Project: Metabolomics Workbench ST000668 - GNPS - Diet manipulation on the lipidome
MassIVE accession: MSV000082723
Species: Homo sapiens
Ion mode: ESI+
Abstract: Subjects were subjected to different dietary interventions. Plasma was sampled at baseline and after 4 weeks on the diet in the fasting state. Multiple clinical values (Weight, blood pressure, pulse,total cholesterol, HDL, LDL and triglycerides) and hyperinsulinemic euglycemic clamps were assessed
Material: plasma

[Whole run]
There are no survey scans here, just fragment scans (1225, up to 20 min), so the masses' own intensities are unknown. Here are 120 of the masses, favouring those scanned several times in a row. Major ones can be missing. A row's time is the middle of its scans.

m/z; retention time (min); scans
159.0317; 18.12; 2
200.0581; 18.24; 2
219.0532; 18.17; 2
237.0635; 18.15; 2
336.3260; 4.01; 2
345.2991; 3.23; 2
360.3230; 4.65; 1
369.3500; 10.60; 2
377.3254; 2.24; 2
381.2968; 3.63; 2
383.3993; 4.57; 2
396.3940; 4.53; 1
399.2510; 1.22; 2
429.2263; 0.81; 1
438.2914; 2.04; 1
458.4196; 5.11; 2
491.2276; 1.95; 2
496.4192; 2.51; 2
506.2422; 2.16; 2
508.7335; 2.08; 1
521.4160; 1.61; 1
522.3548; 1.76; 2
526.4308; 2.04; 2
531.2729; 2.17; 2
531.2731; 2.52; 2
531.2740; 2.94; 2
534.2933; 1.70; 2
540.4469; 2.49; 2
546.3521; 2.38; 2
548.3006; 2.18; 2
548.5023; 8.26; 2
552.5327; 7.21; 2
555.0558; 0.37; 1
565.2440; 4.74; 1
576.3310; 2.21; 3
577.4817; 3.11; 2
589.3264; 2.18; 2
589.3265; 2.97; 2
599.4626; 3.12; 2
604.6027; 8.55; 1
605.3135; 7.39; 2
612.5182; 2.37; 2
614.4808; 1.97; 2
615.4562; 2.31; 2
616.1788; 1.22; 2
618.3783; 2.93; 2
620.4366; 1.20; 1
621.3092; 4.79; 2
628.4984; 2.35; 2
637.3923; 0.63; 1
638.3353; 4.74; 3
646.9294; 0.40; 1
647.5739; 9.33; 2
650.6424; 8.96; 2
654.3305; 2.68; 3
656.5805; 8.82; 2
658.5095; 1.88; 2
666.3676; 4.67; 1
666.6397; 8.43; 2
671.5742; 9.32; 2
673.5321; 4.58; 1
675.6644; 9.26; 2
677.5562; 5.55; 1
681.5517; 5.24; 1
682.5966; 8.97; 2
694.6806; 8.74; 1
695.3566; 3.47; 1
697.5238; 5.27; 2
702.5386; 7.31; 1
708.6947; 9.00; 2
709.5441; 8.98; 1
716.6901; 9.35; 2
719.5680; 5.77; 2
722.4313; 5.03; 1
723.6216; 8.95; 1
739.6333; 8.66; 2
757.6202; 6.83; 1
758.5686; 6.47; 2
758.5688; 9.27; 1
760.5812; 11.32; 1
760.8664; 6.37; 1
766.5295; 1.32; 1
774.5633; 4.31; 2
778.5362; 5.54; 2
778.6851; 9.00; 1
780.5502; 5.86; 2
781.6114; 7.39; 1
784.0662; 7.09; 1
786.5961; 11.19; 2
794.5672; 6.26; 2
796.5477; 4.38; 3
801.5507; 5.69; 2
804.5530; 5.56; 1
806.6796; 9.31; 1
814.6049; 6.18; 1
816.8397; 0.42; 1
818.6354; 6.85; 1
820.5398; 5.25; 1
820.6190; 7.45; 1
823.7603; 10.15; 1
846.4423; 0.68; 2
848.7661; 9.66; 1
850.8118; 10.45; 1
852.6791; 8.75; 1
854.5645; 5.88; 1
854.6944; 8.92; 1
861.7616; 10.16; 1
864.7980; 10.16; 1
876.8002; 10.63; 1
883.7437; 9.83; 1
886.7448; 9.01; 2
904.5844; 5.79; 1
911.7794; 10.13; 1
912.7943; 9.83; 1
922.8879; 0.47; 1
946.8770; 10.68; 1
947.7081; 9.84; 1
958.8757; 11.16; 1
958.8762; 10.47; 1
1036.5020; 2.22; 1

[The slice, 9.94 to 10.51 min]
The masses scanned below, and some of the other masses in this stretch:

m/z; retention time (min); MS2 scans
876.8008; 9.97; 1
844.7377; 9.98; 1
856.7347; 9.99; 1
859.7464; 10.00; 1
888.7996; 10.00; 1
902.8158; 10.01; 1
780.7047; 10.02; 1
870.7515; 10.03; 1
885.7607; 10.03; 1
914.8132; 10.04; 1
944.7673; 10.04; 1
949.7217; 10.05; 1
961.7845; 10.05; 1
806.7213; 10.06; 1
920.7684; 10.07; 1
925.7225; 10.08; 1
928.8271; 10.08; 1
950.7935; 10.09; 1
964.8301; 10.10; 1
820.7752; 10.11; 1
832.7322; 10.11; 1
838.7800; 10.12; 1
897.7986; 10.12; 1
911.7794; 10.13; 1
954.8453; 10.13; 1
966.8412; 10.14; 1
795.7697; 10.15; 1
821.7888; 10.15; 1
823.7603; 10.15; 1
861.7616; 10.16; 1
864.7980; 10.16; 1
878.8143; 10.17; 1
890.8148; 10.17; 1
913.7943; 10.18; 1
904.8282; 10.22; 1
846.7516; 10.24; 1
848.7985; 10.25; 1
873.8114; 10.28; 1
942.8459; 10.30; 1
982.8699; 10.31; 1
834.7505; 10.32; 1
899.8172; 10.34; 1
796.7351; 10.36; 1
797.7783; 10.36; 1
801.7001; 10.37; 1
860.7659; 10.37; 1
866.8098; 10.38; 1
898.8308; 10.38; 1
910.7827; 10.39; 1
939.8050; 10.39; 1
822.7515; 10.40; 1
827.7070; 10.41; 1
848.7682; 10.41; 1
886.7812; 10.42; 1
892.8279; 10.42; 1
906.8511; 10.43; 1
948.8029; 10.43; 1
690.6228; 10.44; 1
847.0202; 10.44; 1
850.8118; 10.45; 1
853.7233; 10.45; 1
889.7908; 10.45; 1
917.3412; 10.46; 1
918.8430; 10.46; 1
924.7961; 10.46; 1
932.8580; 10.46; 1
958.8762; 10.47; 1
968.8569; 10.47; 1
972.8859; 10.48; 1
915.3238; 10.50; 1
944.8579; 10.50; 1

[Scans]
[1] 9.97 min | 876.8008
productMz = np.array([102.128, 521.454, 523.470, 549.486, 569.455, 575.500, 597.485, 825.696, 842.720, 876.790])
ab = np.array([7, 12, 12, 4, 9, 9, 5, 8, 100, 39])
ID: Ion formula probably C55H106NO6+.

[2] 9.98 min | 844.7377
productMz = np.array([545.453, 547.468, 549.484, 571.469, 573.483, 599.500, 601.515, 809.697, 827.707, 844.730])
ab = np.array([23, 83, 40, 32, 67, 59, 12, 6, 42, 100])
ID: triacylglycerol; TG 50:4; C53H94O6; [M+NH4]+.
Peaks:
- m/z 545.453 C35H61O4+
- m/z 549.484 C35H65O4+
- m/z 571.469 C37H63O4+
- m/z 573.483 C37H65O4+
- m/z 599.500 C39H67O4+
- m/z 601.515 C39H69O4+
- m/z 809.697 C53H93O5+ (loss of H2O + NH3)
- m/z 827.707 C53H95O6+ (loss of NH3)
- m/z 844.730 C53H98NO6+ (precursor)

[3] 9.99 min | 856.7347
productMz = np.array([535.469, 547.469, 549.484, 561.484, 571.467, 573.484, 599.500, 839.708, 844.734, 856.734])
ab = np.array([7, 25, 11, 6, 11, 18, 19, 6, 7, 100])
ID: Ion formula C54H98NO6+; adduct and structure open.
Peaks:
- m/z 535.469 C34H63O4+
- m/z 547.469 C35H63O4+
- m/z 549.484 C35H65O4+
- m/z 561.484 C36H65O4+
- m/z 573.484 C37H65O4+
- m/z 599.500 C39H67O4+
- m/z 839.708 C54H95O6+ (loss of NH3)
- m/z 856.734 C54H98NO6+ (precursor)

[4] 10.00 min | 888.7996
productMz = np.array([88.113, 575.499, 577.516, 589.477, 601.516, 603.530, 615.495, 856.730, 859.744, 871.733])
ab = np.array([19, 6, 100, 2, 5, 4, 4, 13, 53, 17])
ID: C56H106NO6+; most likely C56H102O6 as [M+NH4]+. No structure assigned.

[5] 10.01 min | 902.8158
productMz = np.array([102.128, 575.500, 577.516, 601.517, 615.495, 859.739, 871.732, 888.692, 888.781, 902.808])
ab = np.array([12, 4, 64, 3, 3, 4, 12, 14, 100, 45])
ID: Ion formula C57H108NO6+; adduct and structure open.

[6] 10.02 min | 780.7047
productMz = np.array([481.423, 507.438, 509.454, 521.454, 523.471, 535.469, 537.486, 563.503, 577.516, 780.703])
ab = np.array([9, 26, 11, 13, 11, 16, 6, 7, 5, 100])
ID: Lipid: TG 45:1 (C48H90O6, [M+NH4]+).
Peaks:
- m/z 481.423 C30H57O4+
- m/z 507.438 C32H59O4+
- m/z 509.454 C32H61O4+
- m/z 521.454 C33H61O4+
- m/z 523.471 C33H63O4+
- m/z 535.469 C34H63O4+
- m/z 537.486 C34H65O4+
- m/z 563.503 C36H67O4+
- m/z 577.516 C37H69O4+
- m/z 780.703 C48H94NO6+ (precursor)

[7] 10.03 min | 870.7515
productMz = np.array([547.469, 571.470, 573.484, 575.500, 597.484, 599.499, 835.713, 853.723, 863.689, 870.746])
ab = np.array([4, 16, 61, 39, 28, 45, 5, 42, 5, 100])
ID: Level 3: TG 52:5 | C55H96O6 | [M+NH4]+.
Peaks:
- m/z 547.469 C35H63O4+
- m/z 571.470 C37H63O4+
- m/z 573.484 C37H65O4+
- m/z 575.500 C37H67O4+
- m/z 597.484 C39H65O4+
- m/z 599.499 C39H67O4+
- m/z 835.713 C55H95O5+ (loss of H2O + NH3)
- m/z 853.723 C55H97O6+ (loss of NH3)
- m/z 870.746 C55H100NO6+ (precursor)

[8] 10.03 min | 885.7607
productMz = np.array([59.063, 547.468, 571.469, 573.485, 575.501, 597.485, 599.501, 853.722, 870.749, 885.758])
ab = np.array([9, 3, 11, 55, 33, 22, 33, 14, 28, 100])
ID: Ion formula probably C55H101N2O6+. This ion alone may not settle the call.

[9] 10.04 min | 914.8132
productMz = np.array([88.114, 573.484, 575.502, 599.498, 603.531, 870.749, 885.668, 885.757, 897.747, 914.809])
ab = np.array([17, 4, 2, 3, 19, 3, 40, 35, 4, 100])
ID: Ion formula C58H108NO6+; adduct and structure open.

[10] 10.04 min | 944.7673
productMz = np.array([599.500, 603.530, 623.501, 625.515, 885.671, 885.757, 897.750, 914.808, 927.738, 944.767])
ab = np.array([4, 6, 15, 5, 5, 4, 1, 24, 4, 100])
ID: Lipid: TG 58:10 (C61H98O6, [M+NH4]+). Only the total of carbons and double bonds is known.
Peaks:
- m/z 599.500 C39H67O4+
- m/z 603.530 C39H71O4+
- m/z 623.501 C41H67O4+
- m/z 625.515 C41H69O4+
- m/z 885.757 C59H99NO4+•
- m/z 927.738 C61H99O6+ (loss of NH3)
- m/z 944.767 C61H102NO6+ (precursor)

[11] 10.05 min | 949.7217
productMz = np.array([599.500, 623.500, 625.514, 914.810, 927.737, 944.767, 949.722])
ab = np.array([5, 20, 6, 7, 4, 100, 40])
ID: Appears at about the same time as scan 10, and the two masses fit one molecule, C61H98O6, as [M+NH4]+ there and [M+Na]+ here. So this ion is probably C61H98NaO6+.

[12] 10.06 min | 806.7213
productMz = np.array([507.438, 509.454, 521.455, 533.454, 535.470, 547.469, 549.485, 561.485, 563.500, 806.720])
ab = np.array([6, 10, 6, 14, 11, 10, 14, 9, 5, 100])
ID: triacylglycerol; TG 47:2; C50H92O6; [M+NH4]+.
Peaks:
- m/z 507.438 C32H59O4+
- m/z 509.454 C32H61O4+
- m/z 521.455 C33H61O4+
- m/z 533.454 C34H61O4+
- m/z 535.470 C34H63O4+
- m/z 547.469 C35H63O4+
- m/z 549.485 C35H65O4+
- m/z 561.485 C36H65O4+
- m/z 563.500 C36H67O4+
- m/z 806.720 C50H96NO6+ (precursor)

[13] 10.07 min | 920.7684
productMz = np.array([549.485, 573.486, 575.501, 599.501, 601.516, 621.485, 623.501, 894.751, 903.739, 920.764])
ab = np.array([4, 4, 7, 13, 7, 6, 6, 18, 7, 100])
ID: Ion formula C59H102NO6+; adduct and structure open.
Peaks:
- m/z 549.485 C35H65O4+
- m/z 573.486 C37H65O4+
- m/z 575.501 C37H67O4+
- m/z 599.501 C39H67O4+
- m/z 601.516 C39H69O4+
- m/z 621.485 C41H65O4+
- m/z 623.501 C41H67O4+
- m/z 894.751 C57H100NO6+ (loss of C2H2)
- m/z 903.739 C59H99O6+ (loss of NH3)
- m/z 920.764 C59H102NO6+ (precursor)

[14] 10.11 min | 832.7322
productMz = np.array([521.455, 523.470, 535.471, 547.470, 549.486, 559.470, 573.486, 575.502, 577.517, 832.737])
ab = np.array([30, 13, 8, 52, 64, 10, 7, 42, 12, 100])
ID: [M+NH4]+ of TG 49:3, C52H94O6 (rule-based lipid annotation).
Peaks:
- m/z 521.455 C33H61O4+
- m/z 523.470 C33H63O4+
- m/z 535.471 C34H63O4+
- m/z 547.470 C35H63O4+
- m/z 549.486 C35H65O4+
- m/z 559.470 C36H63O4+
- m/z 573.486 C37H65O4+
- m/z 575.502 C37H67O4+
- m/z 577.517 C37H69O4+
- m/z 832.737 C52H98NO6+ (precursor)

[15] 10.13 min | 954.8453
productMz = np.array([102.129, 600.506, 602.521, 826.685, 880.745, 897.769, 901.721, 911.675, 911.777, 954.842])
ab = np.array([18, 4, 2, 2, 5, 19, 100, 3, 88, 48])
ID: Ion formula C61H112NO6+; adduct and structure open. Much of the strong signal is not assigned to this ion.

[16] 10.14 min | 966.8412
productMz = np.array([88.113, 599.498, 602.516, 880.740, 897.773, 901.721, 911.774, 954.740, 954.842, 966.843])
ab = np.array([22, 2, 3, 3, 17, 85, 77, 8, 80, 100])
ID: Ion formula probably C62H112NO6+. A better scan would help confirm this.

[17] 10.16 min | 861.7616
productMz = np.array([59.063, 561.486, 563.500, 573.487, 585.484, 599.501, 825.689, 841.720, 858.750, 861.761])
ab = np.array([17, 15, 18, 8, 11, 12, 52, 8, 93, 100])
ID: Ion formula probably C53H101N2O6+. This ion alone may not settle the call.

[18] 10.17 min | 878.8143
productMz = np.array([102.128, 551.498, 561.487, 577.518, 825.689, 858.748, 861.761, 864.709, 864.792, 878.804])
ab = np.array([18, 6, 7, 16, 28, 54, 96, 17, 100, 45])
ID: Ion formula probably C55H108NO6+. Much of the strong signal is not assigned to this ion.

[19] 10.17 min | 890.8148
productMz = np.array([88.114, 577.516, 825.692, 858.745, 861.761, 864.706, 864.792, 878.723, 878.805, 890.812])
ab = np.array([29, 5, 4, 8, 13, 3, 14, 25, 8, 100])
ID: Ion formula C56H108NO6+; adduct and structure open. A better scan would help confirm this.

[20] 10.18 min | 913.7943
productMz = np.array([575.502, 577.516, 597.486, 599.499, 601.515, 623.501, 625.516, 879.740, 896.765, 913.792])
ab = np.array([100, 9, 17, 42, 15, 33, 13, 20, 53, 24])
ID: Ion formula probably C57H105N2O6+.
Peaks:
- m/z 623.501 C36H67N2O6+
- m/z 896.765 C57H102NO6+ (loss of NH3)
- m/z 913.792 C57H105N2O6+ (precursor)

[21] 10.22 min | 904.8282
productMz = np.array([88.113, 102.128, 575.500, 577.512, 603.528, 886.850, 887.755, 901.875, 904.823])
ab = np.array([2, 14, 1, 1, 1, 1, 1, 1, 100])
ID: Low-mass fragments fit 102.128 C6H16N+, 88.113 C5H14N+. Formula: undetermined. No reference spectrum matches.

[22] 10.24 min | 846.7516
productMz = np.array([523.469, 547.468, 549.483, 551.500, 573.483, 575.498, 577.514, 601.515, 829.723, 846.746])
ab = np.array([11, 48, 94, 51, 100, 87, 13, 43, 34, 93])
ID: Level 3: TG 50:3 | C53H96O6 | [M+NH4]+. Only the total of carbons and double bonds is known.
Peaks:
- m/z 523.469 C33H63O4+
- m/z 547.468 C35H63O4+
- m/z 551.500 C35H67O4+
- m/z 601.515 C39H69O4+
- m/z 829.723 C53H97O6+ (loss of NH3)
- m/z 846.746 C53H100NO6+ (precursor)

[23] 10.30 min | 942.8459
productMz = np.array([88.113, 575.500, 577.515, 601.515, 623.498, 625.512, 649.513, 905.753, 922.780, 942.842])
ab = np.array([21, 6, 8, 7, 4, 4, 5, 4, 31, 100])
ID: Ion formula C60H112NO6+; adduct and structure open.

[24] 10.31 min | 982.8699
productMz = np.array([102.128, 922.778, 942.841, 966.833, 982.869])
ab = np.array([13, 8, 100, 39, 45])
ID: Ion formula probably C63H116NO6+. A better scan would help confirm this.

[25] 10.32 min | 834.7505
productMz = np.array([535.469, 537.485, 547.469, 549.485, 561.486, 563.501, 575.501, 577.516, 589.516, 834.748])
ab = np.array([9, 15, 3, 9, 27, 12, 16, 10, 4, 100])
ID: Lipid: TG 49:2 (C52H96O6, [M+NH4]+).
Peaks:
- m/z 535.469 C34H63O4+
- m/z 537.485 C34H65O4+
- m/z 547.469 C35H63O4+
- m/z 549.485 C35H65O4+
- m/z 561.486 C36H65O4+
- m/z 563.501 C36H67O4+
- m/z 575.501 C37H67O4+
- m/z 577.516 C37H69O4+
- m/z 589.516 C38H69O4+
- m/z 834.748 C52H100NO6+ (precursor)

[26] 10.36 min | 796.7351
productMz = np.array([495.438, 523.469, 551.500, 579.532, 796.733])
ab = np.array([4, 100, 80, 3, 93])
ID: [M+NH4]+ of TG 46:0, C49H94O6 (rule-based lipid annotation). Only the total of carbons and double bonds is known.
Peaks:
- m/z 495.438 C31H59O4+
- m/z 523.469 C33H63O4+
- m/z 551.500 C35H67O4+
- m/z 796.733 C49H98NO6+ (precursor)

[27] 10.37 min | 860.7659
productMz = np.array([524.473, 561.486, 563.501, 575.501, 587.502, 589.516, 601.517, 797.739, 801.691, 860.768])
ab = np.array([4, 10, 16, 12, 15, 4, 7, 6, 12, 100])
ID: triacylglycerol; TG 51:3; C54H98O6; [M+NH4]+.
Peaks:
- m/z 561.486 C36H65O4+
- m/z 563.501 C36H67O4+
- m/z 575.501 C37H67O4+
- m/z 587.502 C38H67O4+
- m/z 589.516 C38H69O4+
- m/z 601.517 C39H69O4+
- m/z 797.739 C53H97O4+ (loss of CH5NO2)
- m/z 801.691 C51H93O6+ (loss of C3H9N)
- m/z 860.768 C54H102NO6+ (precursor)

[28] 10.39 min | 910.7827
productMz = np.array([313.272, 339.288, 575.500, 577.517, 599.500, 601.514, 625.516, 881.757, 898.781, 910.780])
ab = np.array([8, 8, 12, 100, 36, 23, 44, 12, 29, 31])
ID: Ion formula C58H104NO6+; adduct and structure open.
Peaks:
- m/z 313.272 C19H37O3+
- m/z 339.288 C21H39O3+
- m/z 575.500 C37H67O4+
- m/z 577.517 C37H69O4+
- m/z 599.500 C39H67O4+
- m/z 625.516 C41H69O4+
- m/z 881.757 C57H101O6+ (loss of CH3N)
- m/z 910.780 C58H104NO6+ (precursor)

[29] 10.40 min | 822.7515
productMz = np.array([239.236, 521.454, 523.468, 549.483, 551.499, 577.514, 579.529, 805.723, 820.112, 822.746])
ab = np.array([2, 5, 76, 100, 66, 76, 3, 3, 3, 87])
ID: Level 3: TG 48:1 | C51H96O6 | [M+NH4]+.
Peaks:
- m/z 521.454 C33H61O4+
- m/z 551.499 C35H67O4+
- m/z 822.746 C51H100NO6+ (precursor)

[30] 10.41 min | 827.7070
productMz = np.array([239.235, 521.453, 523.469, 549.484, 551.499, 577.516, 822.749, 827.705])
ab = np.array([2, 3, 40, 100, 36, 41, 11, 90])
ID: Comes out with scan 29, and together they fit one molecule, C51H96O6, as [M+NH4]+ there and [M+Na]+ here. The ion is then C51H96NaO6+.

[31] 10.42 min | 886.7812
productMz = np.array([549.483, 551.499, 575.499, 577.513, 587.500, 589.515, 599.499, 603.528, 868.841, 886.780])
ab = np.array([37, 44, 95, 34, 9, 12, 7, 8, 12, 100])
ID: Ion formula C56H104NO6+; adduct and structure open. A better scan would help confirm this.

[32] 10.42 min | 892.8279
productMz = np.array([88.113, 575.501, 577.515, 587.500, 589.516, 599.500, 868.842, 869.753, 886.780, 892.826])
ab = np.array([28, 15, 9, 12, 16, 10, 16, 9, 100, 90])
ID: Ion formula probably C56H110NO6+. A better scan would help confirm this. Much of the strong signal is not assigned to this ion.

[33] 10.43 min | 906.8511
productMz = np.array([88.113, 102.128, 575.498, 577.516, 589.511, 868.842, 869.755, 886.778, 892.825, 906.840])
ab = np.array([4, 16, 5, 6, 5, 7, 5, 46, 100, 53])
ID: Ion formula probably C57H112NO6+. A better scan would help confirm this.

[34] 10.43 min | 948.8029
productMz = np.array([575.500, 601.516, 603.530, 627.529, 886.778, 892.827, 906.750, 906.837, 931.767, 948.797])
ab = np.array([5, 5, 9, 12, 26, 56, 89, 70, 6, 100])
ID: Ion formula C61H106NO6+; adduct and structure open.

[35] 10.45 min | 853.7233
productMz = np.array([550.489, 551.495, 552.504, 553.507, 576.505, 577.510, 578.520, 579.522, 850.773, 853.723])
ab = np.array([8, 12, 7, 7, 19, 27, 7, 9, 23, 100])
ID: Ion formula C53H98NaO6+; adduct and structure open. This ion alone may not settle the call.

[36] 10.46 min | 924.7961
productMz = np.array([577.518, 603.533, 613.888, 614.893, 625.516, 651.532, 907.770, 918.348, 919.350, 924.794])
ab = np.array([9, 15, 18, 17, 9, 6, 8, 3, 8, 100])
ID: [M+NH4]+ of TG 56:6, C59H102O6 (rule-based lipid annotation). Sum composition; the individual chains are not resolved.
Peaks:
- m/z 577.518 C37H69O4+
- m/z 603.533 C39H71O4+
- m/z 625.516 C41H69O4+
- m/z 651.532 C43H71O4+
- m/z 907.770 C59H103O6+ (loss of NH3)
- m/z 924.794 C59H106NO6+ (precursor)

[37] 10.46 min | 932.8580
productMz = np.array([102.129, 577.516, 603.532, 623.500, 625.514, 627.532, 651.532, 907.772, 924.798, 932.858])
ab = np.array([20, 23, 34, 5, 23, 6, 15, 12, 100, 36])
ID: Ion formula C59H114NO6+; adduct and structure open. Much of the strong signal is not assigned to this ion.

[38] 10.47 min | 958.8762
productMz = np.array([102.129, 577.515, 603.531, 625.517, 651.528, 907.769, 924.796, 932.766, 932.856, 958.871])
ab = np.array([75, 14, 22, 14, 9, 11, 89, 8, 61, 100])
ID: Ion formula probably C61H116NO6+.

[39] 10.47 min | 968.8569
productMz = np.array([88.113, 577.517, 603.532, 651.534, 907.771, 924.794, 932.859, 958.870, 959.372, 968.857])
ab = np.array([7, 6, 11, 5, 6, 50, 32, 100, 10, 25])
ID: Ion formula probably C62H114NO6+.

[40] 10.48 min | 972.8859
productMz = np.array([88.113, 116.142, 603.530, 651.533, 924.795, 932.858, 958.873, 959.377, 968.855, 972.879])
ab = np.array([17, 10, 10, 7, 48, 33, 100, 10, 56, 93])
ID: Low-mass fragments fit 116.142 C7H18N+, 88.113 C5H14N+. Formula: undetermined. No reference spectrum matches.

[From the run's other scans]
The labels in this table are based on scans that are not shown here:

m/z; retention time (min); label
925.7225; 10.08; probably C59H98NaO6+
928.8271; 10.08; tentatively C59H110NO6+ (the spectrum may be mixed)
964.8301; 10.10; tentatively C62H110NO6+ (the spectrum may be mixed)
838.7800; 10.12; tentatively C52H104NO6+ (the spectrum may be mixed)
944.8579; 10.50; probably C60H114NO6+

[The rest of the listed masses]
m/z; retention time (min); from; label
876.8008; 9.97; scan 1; tentatively C55H106NO6+
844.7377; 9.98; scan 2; TG 50:4, C53H94O6 [M+NH4]+
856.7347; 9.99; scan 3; C54H98NO6+
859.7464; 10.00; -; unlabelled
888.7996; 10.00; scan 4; probably C56H102O6 [M+NH4]+
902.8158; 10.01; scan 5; probably C57H108NO6+
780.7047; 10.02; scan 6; TG 45:1, C48H90O6 [M+NH4]+
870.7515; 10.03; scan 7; TG 52:5, C55H96O6 [M+NH4]+
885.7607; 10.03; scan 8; tentatively C55H101N2O6+
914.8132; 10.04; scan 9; probably C58H108NO6+
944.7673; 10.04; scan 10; TG 58:10, C61H98O6 [M+NH4]+
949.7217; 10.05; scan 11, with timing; probably [M+Na]+ of the molecule that gives 944.7673 (TG 58:10)
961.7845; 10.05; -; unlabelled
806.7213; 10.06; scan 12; TG 47:2, C50H92O6 [M+NH4]+
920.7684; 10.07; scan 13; C59H102NO6+
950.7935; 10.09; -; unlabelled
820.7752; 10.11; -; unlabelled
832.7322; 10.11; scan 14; TG 49:3, C52H94O6 [M+NH4]+
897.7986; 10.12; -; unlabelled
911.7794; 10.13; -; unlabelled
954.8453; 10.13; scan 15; probably C61H112NO6+ (the spectrum may be mixed)
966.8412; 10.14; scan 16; tentatively C62H112NO6+
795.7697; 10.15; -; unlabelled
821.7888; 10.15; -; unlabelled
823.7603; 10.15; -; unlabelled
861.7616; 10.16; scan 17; tentatively C53H101N2O6+
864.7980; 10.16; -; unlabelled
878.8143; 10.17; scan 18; tentatively C55H108NO6+ (the spectrum may be mixed)
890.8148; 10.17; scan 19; probably C56H108NO6+
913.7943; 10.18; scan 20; tentatively C57H105N2O6+
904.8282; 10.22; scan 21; unlabelled
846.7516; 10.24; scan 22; TG 50:3, C53H96O6 [M+NH4]+
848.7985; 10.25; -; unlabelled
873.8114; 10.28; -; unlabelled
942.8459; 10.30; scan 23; probably C60H112NO6+
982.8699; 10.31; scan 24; tentatively C63H116NO6+
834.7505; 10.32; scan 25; TG 49:2, C52H96O6 [M+NH4]+
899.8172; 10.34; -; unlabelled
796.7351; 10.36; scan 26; TG 46:0, C49H94O6 [M+NH4]+
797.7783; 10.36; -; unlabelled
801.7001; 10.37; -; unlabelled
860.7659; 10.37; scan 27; TG 51:3, C54H98O6 [M+NH4]+
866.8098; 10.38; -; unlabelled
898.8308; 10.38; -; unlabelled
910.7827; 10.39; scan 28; C58H104NO6+
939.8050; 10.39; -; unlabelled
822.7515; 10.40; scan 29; TG 48:1, C51H96O6 [M+NH4]+
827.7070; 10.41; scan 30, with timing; probably [M+Na]+ of the molecule that gives 822.7515 (TG 48:1)
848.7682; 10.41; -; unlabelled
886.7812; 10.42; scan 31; probably C56H104NO6+
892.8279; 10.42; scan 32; tentatively C56H110NO6+ (the spectrum may be mixed)
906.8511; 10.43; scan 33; tentatively C57H112NO6+
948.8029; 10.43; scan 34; probably C61H106NO6+
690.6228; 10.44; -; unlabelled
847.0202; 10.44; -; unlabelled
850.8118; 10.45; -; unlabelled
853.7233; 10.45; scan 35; probably C53H98NaO6+
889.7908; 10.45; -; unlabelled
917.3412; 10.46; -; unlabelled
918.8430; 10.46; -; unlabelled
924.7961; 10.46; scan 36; TG 56:6, C59H102O6 [M+NH4]+
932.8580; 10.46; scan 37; probably C59H114NO6+ (the spectrum may be mixed)
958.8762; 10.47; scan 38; tentatively C61H116NO6+
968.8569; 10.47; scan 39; tentatively C62H114NO6+
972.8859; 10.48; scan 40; unlabelled
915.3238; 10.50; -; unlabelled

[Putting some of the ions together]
- At 10.04 min, 2 masses probably come from one molecule, TG 58:10 (C61H98O6): 944.7673 [M+NH4]+ and 949.7217 [M+Na]+.
- At 10.40 min, 2 masses probably come from one molecule, TG 48:1 (C51H96O6): 822.7515 [M+NH4]+ and 827.7070 [M+Na]+.